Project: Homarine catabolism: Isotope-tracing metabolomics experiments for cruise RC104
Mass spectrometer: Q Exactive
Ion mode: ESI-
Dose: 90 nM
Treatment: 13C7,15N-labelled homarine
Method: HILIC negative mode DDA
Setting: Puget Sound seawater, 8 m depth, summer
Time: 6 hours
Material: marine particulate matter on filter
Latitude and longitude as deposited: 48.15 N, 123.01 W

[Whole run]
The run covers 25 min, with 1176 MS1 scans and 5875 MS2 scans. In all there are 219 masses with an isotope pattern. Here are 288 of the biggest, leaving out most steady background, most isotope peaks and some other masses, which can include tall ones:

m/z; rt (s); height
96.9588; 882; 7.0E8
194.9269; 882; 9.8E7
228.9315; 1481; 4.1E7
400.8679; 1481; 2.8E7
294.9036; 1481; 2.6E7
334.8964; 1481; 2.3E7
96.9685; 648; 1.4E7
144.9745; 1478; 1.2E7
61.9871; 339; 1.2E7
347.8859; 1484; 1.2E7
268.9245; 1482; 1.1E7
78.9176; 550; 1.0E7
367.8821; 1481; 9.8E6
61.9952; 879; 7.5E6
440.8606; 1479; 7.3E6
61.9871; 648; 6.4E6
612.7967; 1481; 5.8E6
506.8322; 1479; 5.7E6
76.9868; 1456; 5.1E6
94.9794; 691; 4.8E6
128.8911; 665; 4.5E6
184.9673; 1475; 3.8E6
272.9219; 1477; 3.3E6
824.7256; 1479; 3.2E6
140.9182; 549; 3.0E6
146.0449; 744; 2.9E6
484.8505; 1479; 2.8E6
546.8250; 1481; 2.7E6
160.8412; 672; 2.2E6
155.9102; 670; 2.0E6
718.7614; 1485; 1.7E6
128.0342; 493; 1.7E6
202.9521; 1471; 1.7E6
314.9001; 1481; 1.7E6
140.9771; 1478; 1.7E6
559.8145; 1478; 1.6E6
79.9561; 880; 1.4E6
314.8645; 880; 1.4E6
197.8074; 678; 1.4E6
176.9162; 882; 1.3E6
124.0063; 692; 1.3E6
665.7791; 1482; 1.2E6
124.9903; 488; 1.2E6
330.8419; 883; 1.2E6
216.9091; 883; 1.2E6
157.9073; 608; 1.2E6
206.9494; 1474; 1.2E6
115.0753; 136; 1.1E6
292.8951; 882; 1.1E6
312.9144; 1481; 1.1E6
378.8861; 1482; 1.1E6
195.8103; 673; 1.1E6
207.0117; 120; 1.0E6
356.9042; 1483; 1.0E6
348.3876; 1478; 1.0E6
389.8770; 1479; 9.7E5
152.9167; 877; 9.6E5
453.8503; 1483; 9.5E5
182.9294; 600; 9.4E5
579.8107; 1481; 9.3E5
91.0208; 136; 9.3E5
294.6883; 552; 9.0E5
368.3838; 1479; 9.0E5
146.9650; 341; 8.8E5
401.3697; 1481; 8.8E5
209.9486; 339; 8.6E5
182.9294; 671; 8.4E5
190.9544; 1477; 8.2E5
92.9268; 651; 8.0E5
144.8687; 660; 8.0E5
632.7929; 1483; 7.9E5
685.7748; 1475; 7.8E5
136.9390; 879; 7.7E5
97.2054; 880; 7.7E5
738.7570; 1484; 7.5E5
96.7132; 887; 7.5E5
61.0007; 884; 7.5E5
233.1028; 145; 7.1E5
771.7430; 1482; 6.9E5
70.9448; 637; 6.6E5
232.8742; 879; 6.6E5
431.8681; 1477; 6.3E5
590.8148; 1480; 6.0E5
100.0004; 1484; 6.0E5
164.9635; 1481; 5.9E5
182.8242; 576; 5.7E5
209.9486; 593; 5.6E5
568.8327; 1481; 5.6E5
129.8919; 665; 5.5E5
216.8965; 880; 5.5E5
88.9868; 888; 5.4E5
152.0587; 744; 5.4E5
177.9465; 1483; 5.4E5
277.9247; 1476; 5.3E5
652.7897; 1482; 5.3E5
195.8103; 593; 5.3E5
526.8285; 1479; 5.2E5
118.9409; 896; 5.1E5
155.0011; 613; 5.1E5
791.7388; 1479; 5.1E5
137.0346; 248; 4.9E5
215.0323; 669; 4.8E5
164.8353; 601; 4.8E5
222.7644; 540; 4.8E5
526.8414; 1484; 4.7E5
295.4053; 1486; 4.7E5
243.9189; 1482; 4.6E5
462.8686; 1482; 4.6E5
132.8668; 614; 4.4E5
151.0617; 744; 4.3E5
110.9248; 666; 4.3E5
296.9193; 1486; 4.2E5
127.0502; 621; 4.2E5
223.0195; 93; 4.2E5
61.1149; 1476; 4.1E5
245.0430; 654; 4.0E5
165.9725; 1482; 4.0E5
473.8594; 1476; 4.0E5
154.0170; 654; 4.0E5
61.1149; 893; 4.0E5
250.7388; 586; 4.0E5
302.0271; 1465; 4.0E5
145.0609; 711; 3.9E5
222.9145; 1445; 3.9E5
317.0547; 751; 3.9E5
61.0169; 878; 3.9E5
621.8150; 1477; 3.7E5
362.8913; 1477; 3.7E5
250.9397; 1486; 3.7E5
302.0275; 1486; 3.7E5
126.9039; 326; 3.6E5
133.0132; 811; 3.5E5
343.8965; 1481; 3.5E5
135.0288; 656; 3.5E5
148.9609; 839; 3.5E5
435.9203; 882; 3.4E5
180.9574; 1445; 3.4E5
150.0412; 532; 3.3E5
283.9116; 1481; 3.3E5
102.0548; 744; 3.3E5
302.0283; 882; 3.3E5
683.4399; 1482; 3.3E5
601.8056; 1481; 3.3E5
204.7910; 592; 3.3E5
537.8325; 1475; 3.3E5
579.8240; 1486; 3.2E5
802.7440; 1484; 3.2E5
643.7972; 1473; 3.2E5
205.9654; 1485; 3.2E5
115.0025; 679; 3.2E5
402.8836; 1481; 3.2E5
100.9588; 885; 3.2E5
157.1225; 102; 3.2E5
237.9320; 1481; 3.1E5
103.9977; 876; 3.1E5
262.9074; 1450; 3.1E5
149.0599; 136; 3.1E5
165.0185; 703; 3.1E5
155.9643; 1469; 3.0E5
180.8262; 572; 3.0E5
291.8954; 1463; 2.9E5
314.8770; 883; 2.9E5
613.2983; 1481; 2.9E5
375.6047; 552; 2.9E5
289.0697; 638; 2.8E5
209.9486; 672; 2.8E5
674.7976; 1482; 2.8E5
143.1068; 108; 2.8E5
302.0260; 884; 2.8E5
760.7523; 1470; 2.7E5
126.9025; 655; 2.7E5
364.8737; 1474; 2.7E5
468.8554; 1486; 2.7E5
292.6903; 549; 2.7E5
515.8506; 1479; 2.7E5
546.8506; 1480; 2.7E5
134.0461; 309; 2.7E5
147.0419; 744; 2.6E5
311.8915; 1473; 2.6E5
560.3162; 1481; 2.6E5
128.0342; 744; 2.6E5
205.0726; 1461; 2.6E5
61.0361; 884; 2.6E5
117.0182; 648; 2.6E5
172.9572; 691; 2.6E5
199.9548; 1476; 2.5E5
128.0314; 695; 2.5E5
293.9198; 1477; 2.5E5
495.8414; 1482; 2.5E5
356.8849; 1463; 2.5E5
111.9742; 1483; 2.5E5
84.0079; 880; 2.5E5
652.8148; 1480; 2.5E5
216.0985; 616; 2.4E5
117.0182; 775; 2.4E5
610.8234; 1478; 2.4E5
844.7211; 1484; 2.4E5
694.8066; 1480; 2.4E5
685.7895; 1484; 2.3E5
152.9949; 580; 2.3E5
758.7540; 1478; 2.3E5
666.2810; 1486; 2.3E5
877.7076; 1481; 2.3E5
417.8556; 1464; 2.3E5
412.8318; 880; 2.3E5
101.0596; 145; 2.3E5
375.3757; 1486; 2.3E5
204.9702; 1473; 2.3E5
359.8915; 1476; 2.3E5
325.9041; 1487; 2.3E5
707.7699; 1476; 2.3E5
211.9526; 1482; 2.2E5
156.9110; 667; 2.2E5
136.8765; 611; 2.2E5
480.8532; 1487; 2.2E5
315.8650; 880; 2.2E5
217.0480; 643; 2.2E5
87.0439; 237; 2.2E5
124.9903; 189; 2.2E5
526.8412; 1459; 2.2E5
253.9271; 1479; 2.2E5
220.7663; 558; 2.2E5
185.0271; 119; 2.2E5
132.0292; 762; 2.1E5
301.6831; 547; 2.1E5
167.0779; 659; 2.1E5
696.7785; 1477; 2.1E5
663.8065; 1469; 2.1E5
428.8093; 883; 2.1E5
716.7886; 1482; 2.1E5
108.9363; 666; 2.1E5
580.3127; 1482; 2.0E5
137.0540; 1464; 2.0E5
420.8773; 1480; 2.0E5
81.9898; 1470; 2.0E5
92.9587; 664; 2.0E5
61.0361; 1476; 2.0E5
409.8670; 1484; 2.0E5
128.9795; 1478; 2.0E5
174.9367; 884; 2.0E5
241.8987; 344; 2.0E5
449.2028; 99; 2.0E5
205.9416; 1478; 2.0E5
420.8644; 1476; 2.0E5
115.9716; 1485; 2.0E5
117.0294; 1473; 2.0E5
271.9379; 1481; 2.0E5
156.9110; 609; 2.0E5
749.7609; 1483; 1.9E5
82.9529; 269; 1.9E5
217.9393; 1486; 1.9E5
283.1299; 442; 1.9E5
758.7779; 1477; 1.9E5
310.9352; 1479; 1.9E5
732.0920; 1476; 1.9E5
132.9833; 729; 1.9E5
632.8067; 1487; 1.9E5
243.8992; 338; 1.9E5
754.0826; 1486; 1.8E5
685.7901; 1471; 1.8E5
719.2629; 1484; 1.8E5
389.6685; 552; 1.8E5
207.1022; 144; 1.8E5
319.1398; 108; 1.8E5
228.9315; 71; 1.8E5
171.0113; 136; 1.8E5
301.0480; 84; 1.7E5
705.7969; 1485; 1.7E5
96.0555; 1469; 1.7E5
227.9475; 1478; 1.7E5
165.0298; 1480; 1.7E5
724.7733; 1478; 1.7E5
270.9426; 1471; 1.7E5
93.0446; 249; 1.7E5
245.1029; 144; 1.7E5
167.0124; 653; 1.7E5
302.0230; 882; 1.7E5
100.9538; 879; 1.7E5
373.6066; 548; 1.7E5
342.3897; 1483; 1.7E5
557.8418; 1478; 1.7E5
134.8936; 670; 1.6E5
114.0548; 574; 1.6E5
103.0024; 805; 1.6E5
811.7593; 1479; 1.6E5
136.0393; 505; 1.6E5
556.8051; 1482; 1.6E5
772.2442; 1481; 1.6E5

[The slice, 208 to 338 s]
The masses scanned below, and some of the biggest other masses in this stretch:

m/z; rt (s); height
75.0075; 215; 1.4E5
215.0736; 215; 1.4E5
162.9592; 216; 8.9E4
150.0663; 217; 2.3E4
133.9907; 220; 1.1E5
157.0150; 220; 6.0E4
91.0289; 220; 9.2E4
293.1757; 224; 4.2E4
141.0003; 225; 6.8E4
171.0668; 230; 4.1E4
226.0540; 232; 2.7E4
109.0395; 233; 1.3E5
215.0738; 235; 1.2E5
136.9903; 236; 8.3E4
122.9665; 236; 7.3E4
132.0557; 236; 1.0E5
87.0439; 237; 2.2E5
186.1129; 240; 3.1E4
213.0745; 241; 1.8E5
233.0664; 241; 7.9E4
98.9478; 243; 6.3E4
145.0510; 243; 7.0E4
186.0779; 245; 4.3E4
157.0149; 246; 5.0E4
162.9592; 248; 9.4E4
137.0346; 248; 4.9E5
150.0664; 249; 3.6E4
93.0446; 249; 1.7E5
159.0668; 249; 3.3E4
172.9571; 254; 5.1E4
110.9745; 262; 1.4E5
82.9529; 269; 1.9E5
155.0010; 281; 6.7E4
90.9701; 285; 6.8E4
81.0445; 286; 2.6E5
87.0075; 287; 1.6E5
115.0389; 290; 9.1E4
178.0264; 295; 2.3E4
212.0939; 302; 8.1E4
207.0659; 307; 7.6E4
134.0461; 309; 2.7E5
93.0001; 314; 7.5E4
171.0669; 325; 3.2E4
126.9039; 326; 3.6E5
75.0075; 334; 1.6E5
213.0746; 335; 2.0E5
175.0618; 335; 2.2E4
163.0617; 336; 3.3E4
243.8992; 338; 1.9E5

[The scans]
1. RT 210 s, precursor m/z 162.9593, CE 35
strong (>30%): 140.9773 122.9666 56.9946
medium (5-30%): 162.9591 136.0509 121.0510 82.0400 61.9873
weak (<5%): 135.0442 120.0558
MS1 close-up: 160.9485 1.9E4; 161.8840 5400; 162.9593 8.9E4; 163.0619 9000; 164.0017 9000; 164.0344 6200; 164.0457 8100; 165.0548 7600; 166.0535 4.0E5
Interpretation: No formula scored well. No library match.

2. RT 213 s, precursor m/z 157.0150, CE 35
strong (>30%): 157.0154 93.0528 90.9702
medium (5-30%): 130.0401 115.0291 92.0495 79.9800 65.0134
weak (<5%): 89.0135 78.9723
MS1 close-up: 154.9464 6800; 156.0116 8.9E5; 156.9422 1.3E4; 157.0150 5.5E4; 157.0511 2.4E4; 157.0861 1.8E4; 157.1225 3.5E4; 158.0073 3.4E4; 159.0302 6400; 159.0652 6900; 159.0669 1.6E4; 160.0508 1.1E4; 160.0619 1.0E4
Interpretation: Small ions: 92.0495 C6H6N-. No formula scored well. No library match. The spectrum may be mixed.

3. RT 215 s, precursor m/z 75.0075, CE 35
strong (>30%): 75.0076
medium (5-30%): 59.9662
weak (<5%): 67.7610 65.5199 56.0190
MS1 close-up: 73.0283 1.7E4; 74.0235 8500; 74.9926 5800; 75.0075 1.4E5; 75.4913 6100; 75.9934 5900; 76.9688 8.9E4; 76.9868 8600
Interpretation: Reads as inorganic or metal-containing ion. A better scan would help confirm this.

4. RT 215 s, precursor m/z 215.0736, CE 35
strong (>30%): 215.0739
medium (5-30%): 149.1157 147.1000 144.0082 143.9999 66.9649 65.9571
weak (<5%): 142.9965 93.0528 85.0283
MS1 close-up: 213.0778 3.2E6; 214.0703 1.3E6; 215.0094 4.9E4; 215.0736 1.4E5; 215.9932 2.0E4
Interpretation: Small ions: 85.0283 C4H5O2-. No formula scored well. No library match.

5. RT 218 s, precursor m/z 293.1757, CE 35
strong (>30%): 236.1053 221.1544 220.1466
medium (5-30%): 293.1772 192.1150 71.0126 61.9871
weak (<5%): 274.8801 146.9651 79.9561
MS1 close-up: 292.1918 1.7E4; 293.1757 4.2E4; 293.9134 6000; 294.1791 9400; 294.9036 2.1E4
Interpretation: Ion formula C17H25O4-; adduct and structure open. A better scan would help confirm this.

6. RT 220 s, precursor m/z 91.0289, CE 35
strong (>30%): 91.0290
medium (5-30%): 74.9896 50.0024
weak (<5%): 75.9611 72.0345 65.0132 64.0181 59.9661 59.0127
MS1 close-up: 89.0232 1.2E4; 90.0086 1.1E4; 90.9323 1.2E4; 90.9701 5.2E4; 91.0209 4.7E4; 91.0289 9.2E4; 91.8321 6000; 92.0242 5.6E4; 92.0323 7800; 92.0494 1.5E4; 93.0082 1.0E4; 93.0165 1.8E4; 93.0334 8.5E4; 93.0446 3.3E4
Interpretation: Small ions: 64.0181 C4H2N-. No formula scored well. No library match. The spectrum may be mixed.

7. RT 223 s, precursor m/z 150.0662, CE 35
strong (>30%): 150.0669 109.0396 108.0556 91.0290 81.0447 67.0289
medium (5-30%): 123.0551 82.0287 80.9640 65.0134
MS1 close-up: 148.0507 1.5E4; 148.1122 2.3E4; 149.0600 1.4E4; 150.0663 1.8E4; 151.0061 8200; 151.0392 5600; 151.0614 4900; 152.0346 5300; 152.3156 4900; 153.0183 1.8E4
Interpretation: Neutral losses: HCN to 123.0551, C2H2O to 108.0556. Small ions: 123.0551 C6H7N2O-, 109.0396 C5H5N2O-, 108.0556 C5H6N3-, 91.0290 C5H3N2-, 82.0287 C4H4NO-, 81.0447 C4H5N2-, 67.0289 C3H3N2-. No formula scored well. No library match.

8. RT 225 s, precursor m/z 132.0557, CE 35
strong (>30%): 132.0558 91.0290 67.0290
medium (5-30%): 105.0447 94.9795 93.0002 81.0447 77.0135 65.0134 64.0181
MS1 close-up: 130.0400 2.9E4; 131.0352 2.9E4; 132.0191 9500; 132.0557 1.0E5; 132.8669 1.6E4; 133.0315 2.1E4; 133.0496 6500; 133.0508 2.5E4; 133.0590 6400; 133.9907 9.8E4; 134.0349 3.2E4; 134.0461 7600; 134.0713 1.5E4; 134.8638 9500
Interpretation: Neutral losses: HCN to 105.0447. Small ions: 105.0447 C6H5N2-, 91.0290 C5H3N2-, 64.0181 C4H2N-. No formula scored well. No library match.

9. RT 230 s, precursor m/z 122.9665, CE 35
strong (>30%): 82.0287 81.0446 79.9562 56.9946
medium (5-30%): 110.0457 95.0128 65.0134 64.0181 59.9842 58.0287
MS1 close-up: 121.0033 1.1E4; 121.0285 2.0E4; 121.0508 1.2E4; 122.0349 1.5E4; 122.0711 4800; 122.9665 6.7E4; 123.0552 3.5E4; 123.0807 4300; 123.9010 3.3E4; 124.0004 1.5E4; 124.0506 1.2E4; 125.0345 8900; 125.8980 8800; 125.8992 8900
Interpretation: No formula scored well. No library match.

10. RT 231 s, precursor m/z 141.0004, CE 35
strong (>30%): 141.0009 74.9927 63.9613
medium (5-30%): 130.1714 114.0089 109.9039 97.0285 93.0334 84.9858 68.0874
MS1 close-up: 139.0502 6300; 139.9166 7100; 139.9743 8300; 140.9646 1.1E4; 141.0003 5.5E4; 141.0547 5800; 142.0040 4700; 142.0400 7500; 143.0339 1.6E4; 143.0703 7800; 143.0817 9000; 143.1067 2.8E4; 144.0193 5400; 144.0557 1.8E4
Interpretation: Reads as inorganic or metal-containing ion. A better scan would help confirm this.

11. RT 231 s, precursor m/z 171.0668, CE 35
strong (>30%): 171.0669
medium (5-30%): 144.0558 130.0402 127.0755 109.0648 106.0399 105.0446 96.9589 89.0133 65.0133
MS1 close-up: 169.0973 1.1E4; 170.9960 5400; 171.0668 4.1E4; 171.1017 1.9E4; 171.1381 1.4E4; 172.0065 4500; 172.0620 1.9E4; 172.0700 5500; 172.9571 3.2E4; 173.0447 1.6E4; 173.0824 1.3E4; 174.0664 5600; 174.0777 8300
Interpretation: Ion formula C9H7N4-; adduct and structure open. Possibly formed in the source.
Fragment ions:
  65.0133 = C3HN2-
  105.0446 = C6H5N2- (C3H2N2 lost)
  106.0399 = C5H4N3- (C4H3N lost)
  130.0402 = C7H4N3- (C2H3N lost)
  144.0558 = C8H6N3- (HCN lost)
  171.0669 = C9H7N4- precursor

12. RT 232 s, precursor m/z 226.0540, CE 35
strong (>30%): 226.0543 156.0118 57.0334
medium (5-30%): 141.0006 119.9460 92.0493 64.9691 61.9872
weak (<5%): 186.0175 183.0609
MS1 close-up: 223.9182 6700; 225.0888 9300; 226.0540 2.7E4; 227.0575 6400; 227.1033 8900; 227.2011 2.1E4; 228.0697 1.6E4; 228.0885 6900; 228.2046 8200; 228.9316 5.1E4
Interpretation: Small ions: 92.0493 C6H6N-, 57.0334 C3H5O-. No formula scored well. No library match.

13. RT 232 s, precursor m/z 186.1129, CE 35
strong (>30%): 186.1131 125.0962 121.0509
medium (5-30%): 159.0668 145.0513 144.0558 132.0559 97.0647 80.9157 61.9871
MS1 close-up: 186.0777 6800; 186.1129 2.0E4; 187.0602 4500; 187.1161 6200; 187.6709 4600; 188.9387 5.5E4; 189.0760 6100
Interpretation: Small ions: 125.0962 C8H13O-, 97.0647 C6H9O-. No formula scored well. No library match.

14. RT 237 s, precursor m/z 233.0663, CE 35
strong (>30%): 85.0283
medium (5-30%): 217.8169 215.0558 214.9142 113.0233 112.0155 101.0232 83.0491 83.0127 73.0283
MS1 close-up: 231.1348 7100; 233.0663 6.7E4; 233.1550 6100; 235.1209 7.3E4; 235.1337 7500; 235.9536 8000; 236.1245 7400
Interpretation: Tentative composition C9H13O7-.
Fragment ions:
  73.0283 = C3H5O2-
  83.0127 = C4H3O2-
  83.0491 = C5H7O-
  85.0283 = C4H5O2-
  101.0232 = C4H5O3-
  112.0155 = C5H4O3-•
  113.0233 = C5H5O3-

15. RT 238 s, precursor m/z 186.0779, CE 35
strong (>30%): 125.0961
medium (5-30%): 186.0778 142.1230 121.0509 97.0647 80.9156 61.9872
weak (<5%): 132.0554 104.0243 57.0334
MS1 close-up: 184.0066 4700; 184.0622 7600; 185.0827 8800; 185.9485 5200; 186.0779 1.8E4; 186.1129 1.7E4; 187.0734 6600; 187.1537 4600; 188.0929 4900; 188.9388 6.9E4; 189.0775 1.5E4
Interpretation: Ion formula C9H8N5-; adduct and structure open. A better scan would help confirm this. The spectrum may be mixed.

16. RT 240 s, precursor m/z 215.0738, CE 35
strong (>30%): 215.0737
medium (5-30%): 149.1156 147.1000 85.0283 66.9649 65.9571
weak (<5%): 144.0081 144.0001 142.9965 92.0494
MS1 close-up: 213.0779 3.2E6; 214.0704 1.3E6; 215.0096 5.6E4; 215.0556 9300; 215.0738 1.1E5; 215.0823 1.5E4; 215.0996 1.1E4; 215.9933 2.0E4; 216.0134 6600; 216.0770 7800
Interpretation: Small ions: 85.0283 C4H5O2-. No formula scored well. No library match.

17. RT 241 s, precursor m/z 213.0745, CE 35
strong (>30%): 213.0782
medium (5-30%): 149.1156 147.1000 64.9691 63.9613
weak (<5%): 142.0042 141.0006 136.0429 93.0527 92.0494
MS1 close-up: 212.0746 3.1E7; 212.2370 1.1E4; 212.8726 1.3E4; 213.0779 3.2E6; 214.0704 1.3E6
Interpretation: Small ions: 92.0494 C6H6N-. No formula scored well. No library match. The spectrum may be mixed.

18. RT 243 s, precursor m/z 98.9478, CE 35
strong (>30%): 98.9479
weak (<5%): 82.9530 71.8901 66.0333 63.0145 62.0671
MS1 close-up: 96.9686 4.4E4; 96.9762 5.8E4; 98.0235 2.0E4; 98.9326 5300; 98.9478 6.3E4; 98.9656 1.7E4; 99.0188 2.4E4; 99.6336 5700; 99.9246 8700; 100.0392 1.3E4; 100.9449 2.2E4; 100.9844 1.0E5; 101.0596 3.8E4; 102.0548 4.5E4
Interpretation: Reads as inorganic or metal-containing ion. A better scan would help confirm this.

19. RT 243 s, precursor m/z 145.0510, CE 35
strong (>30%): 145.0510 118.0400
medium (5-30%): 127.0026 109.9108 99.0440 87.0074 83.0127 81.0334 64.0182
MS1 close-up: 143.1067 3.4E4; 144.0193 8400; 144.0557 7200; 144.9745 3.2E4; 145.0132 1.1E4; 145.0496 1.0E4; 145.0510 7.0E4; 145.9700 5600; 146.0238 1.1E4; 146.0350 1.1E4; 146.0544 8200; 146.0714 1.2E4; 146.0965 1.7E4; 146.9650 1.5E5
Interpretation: Neutral losses: HCN to 118.0400, CH2O2 to 99.0440, CH2O2 + H2O to 81.0334. Small ions: 118.0400 C6H4N3-, 99.0440 C5H7O2-, 87.0074 C3H3O3-, 83.0127 C4H3O2-, 81.0334 C5H5O-, 64.0182 C4H2N-. No formula scored well. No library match.

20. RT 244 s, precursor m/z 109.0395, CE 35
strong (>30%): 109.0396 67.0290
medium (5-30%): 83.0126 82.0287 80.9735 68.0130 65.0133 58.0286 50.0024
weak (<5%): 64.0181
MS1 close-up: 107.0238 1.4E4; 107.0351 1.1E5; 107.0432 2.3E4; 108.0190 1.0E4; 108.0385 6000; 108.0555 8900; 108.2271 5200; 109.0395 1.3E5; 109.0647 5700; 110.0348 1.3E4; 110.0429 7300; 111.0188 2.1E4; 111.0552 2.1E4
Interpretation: Neutral losses: HCN to 82.0287, C2H2O to 67.0290. Small ions: 82.0287 C4H4NO-, 68.0130 C3H2NO-, 67.0290 C3H3N2-. No formula scored well. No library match.

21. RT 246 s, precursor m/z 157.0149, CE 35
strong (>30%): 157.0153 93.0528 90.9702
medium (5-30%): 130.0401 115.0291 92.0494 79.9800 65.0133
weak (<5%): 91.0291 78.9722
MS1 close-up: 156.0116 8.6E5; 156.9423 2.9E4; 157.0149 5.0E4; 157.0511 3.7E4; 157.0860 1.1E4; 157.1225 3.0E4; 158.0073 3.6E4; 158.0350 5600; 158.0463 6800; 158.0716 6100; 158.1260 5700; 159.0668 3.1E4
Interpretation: Small ions: 92.0494 C6H6N-, 91.0291 C5H3N2-. No formula scored well. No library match. The spectrum may be mixed.

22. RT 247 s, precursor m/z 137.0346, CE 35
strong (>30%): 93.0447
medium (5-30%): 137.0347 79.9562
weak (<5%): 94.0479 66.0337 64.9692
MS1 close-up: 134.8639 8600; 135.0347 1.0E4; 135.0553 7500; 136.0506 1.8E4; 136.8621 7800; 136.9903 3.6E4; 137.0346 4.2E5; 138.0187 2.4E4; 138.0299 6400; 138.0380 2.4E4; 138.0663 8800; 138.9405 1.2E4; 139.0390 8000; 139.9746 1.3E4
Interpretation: Neutral losses: CO2 to 93.0447. Small ions: 93.0447 C5H5N2-. No formula scored well. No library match.

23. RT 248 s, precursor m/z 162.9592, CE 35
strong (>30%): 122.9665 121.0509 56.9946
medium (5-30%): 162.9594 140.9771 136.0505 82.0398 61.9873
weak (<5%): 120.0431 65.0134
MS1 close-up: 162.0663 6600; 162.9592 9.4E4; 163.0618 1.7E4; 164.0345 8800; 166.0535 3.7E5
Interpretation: No formula scored well. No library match.

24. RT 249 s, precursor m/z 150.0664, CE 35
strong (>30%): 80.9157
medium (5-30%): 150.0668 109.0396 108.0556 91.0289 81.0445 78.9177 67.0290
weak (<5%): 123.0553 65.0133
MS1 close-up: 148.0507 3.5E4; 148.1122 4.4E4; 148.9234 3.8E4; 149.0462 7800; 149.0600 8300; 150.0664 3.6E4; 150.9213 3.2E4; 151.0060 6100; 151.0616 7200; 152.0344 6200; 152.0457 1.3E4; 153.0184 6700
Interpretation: Tentative composition C7H8N3O-. Some main peaks are unassigned, so the spectrum may be mixed.

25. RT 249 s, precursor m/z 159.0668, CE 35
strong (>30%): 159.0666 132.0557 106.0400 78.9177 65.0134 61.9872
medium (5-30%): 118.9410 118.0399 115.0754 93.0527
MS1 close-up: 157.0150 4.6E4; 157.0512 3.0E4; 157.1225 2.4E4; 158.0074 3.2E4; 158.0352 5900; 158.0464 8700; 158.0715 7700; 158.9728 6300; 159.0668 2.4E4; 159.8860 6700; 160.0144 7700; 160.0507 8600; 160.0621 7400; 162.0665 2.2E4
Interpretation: Ion formula C8H7N4-; adduct and structure open.

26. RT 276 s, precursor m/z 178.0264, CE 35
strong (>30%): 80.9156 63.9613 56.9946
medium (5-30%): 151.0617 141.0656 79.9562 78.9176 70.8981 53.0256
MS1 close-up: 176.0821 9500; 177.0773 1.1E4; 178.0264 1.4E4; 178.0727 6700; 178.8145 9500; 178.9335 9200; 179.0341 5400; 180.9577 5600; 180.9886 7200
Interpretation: Reads as inorganic or metal-containing ion.

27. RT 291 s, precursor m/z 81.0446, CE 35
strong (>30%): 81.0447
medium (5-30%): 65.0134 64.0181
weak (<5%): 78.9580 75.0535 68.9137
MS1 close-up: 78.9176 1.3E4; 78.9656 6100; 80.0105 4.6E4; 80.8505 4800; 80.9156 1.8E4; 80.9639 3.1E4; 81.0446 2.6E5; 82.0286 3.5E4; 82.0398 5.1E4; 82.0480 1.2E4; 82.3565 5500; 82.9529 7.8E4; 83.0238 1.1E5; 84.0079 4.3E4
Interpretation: Neutral losses: NH3 to 64.0181. Small ions: 64.0181 C4H2N-. No formula scored well. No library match.

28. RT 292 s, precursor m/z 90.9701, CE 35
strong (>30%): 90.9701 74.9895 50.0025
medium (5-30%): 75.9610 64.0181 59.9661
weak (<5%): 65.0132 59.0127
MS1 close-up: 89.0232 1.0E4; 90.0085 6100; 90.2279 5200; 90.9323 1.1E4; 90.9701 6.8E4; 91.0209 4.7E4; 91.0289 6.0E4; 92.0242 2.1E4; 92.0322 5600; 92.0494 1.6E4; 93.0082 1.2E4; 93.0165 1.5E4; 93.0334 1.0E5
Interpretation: No formula scored well. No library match. The spectrum may be mixed.

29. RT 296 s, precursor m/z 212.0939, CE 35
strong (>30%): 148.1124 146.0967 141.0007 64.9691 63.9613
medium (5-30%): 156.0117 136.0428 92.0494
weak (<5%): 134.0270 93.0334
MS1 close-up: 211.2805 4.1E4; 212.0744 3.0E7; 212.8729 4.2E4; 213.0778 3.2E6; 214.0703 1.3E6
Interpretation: Small ions: 148.1124 C10H14N-, 146.0967 C10H12N-, 92.0494 C6H6N-. No formula scored well. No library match. The spectrum may be mixed.

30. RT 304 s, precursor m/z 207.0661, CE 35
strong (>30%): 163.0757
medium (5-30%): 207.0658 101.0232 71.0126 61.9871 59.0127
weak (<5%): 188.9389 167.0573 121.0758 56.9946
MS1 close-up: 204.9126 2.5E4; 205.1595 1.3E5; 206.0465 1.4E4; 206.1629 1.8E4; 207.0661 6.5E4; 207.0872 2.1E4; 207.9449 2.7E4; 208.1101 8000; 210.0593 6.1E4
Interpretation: Tentative composition C11H11O4-.
Fragment ions:
  59.0127 = C2H3O2-
  71.0126 = C3H3O2-
  101.0232 = C4H5O3-
  163.0757 = C10H11O2- (CO2 lost)
  207.0658 = C11H11O4- precursor

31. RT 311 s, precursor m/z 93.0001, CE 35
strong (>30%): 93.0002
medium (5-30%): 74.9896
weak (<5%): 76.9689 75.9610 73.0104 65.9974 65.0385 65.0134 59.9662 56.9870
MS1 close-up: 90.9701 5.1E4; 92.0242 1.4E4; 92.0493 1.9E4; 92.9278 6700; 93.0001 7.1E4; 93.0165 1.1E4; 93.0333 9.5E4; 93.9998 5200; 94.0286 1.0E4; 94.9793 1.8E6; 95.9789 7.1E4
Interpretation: Neutral losses: H2O to 74.9896. No formula scored well. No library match. The spectrum may be mixed.

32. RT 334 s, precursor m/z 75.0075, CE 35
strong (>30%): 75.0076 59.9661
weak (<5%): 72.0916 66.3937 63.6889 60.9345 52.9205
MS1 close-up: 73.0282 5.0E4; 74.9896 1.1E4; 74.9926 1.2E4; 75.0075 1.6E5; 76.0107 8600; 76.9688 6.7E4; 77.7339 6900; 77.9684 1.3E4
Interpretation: Reads as inorganic or metal-containing ion.

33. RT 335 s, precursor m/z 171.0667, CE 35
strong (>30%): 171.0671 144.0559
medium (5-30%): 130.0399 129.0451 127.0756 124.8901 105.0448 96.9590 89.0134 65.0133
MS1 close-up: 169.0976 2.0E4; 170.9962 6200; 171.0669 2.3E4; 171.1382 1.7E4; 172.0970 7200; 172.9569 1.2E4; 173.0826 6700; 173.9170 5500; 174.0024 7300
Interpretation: Tentative composition C9H7N4-. The call may need more than this one scan. The spectrum may be mixed.
Chance of each structure for C9H8N4 [M-H]-:
  2-(2-phenylhydrazinyl)propanedinitrile, N#CC(C#N)NNc1ccccc1 13%
  CC(CC(C#N)C#N)C(C#N)C#N (in silico) 4%
  2-ethylpropane-1,1,3,3-tetracarbonitrile, CCC(C(C#N)C#N)C(C#N)C#N 4%
  other 79%
Fragment ions:
  65.0133 = C3HN2-
  105.0448 = C6H5N2- (C3H2N2 lost)
  129.0451 = C8H5N2- (CH2N2 lost)
  130.0399 = C7H4N3- (C2H3N lost)
  144.0559 = C8H6N3- (HCN lost)
  171.0671 = C9H7N4- precursor

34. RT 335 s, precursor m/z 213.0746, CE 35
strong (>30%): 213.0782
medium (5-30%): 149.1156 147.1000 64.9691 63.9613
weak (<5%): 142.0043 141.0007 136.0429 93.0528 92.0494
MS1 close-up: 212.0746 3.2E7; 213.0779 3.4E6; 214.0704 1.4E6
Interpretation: Small ions: 92.0494 C6H6N-. No formula scored well. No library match. The spectrum may be mixed.

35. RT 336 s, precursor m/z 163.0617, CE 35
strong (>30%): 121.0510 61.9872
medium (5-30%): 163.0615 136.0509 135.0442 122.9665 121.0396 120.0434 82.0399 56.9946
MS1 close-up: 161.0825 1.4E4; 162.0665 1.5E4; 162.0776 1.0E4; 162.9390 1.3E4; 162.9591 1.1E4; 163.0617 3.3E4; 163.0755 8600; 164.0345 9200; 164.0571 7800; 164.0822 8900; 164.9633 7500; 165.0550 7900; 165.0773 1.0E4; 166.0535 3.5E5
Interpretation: Tentative composition C7H7N4O-. Another ion of the same compound would help confirm this. The spectrum may be mixed.

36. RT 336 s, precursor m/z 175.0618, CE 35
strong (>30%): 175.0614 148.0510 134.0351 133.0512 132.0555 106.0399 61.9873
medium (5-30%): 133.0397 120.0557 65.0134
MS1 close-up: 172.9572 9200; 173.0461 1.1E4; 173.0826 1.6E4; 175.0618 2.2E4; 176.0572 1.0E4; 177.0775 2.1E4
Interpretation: Ion formula C8H7N4O-; adduct and structure open.
Fragment ions:
  65.0134 = C3HN2-
  106.0399 = C5H4N3- (C3H3NO lost)
  120.0557 = C6H6N3- (C2HNO lost)
  132.0555 = C7H6N3- (HNCO lost)
  133.0397 = C7H5N2O- (CH2N2 lost)
  133.0512 = C6H5N4- (C2H2O lost)
  134.0351 = C6H4N3O- (C2H3N lost)
  148.0510 = C7H6N3O- (HCN lost)
  175.0614 = C8H7N4O- precursor

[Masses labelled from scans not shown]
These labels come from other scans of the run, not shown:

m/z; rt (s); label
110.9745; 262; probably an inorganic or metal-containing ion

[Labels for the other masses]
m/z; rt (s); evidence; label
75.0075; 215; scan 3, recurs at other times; probably an inorganic or metal-containing ion (perhaps background, or a peak's tail)
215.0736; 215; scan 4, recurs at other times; unknown (perhaps background, or a peak's tail)
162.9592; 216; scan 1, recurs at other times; unknown (perhaps background, or a peak's tail)
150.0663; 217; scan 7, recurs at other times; unknown (perhaps background, or a peak's tail)
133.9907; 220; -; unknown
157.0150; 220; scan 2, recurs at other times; unknown (perhaps background, or a peak's tail)
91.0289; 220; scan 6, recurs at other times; unknown (perhaps background, or a peak's tail)
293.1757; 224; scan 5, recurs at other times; probably C17H25O4- (perhaps background, or a peak's tail)
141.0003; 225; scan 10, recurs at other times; probably an inorganic or metal-containing ion (perhaps background, or a peak's tail)
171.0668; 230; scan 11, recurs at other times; probably C9H7N4- (perhaps background, or a peak's tail)
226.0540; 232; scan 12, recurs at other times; unknown (perhaps background, or a peak's tail)
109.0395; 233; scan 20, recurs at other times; unknown (perhaps background, or a peak's tail)
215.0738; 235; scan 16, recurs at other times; unknown (perhaps background, or a peak's tail)
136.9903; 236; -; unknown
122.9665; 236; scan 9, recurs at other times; unknown (perhaps background, or a peak's tail)
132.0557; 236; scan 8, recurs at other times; unknown (perhaps background, or a peak's tail)
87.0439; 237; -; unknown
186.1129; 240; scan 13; unknown
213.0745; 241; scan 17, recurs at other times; unknown (perhaps background, or a peak's tail)
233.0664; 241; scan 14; tentatively C9H13O7-
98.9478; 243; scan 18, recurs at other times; probably an inorganic or metal-containing ion (perhaps background, or a peak's tail)
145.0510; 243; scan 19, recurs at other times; unknown (perhaps background, or a peak's tail)
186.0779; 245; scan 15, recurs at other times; probably C9H8N5- (the spectrum may be mixed) (perhaps background, or a peak's tail)
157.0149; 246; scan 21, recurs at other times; unknown (perhaps background, or a peak's tail)
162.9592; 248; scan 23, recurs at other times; unknown (perhaps background, or a peak's tail)
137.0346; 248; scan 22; unknown
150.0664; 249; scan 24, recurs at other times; tentatively C7H8N3O- (the spectrum may be mixed) (perhaps background, or a peak's tail)
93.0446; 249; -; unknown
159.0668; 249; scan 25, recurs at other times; probably C8H7N4- (perhaps background, or a peak's tail)
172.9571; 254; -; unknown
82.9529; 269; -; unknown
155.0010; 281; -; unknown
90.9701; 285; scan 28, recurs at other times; unknown (perhaps background, or a peak's tail)
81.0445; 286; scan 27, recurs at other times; unknown (perhaps background, or a peak's tail)
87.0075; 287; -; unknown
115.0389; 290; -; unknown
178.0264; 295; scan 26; probably an inorganic or metal-containing ion
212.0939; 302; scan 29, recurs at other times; unknown (perhaps background, or a peak's tail)
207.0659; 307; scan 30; tentatively C11H11O4-
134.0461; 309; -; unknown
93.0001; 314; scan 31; unknown
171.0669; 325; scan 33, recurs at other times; tentatively C9H7N4- (the spectrum may be mixed) (perhaps background, or a peak's tail)
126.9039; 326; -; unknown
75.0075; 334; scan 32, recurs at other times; probably an inorganic or metal-containing ion (perhaps background, or a peak's tail)
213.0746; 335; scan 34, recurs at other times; unknown (perhaps background, or a peak's tail)
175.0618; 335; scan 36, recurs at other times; C8H7N4O- (perhaps background, or a peak's tail)
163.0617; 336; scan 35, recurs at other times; tentatively C7H7N4O- (the spectrum may be mixed) (perhaps background, or a peak's tail)
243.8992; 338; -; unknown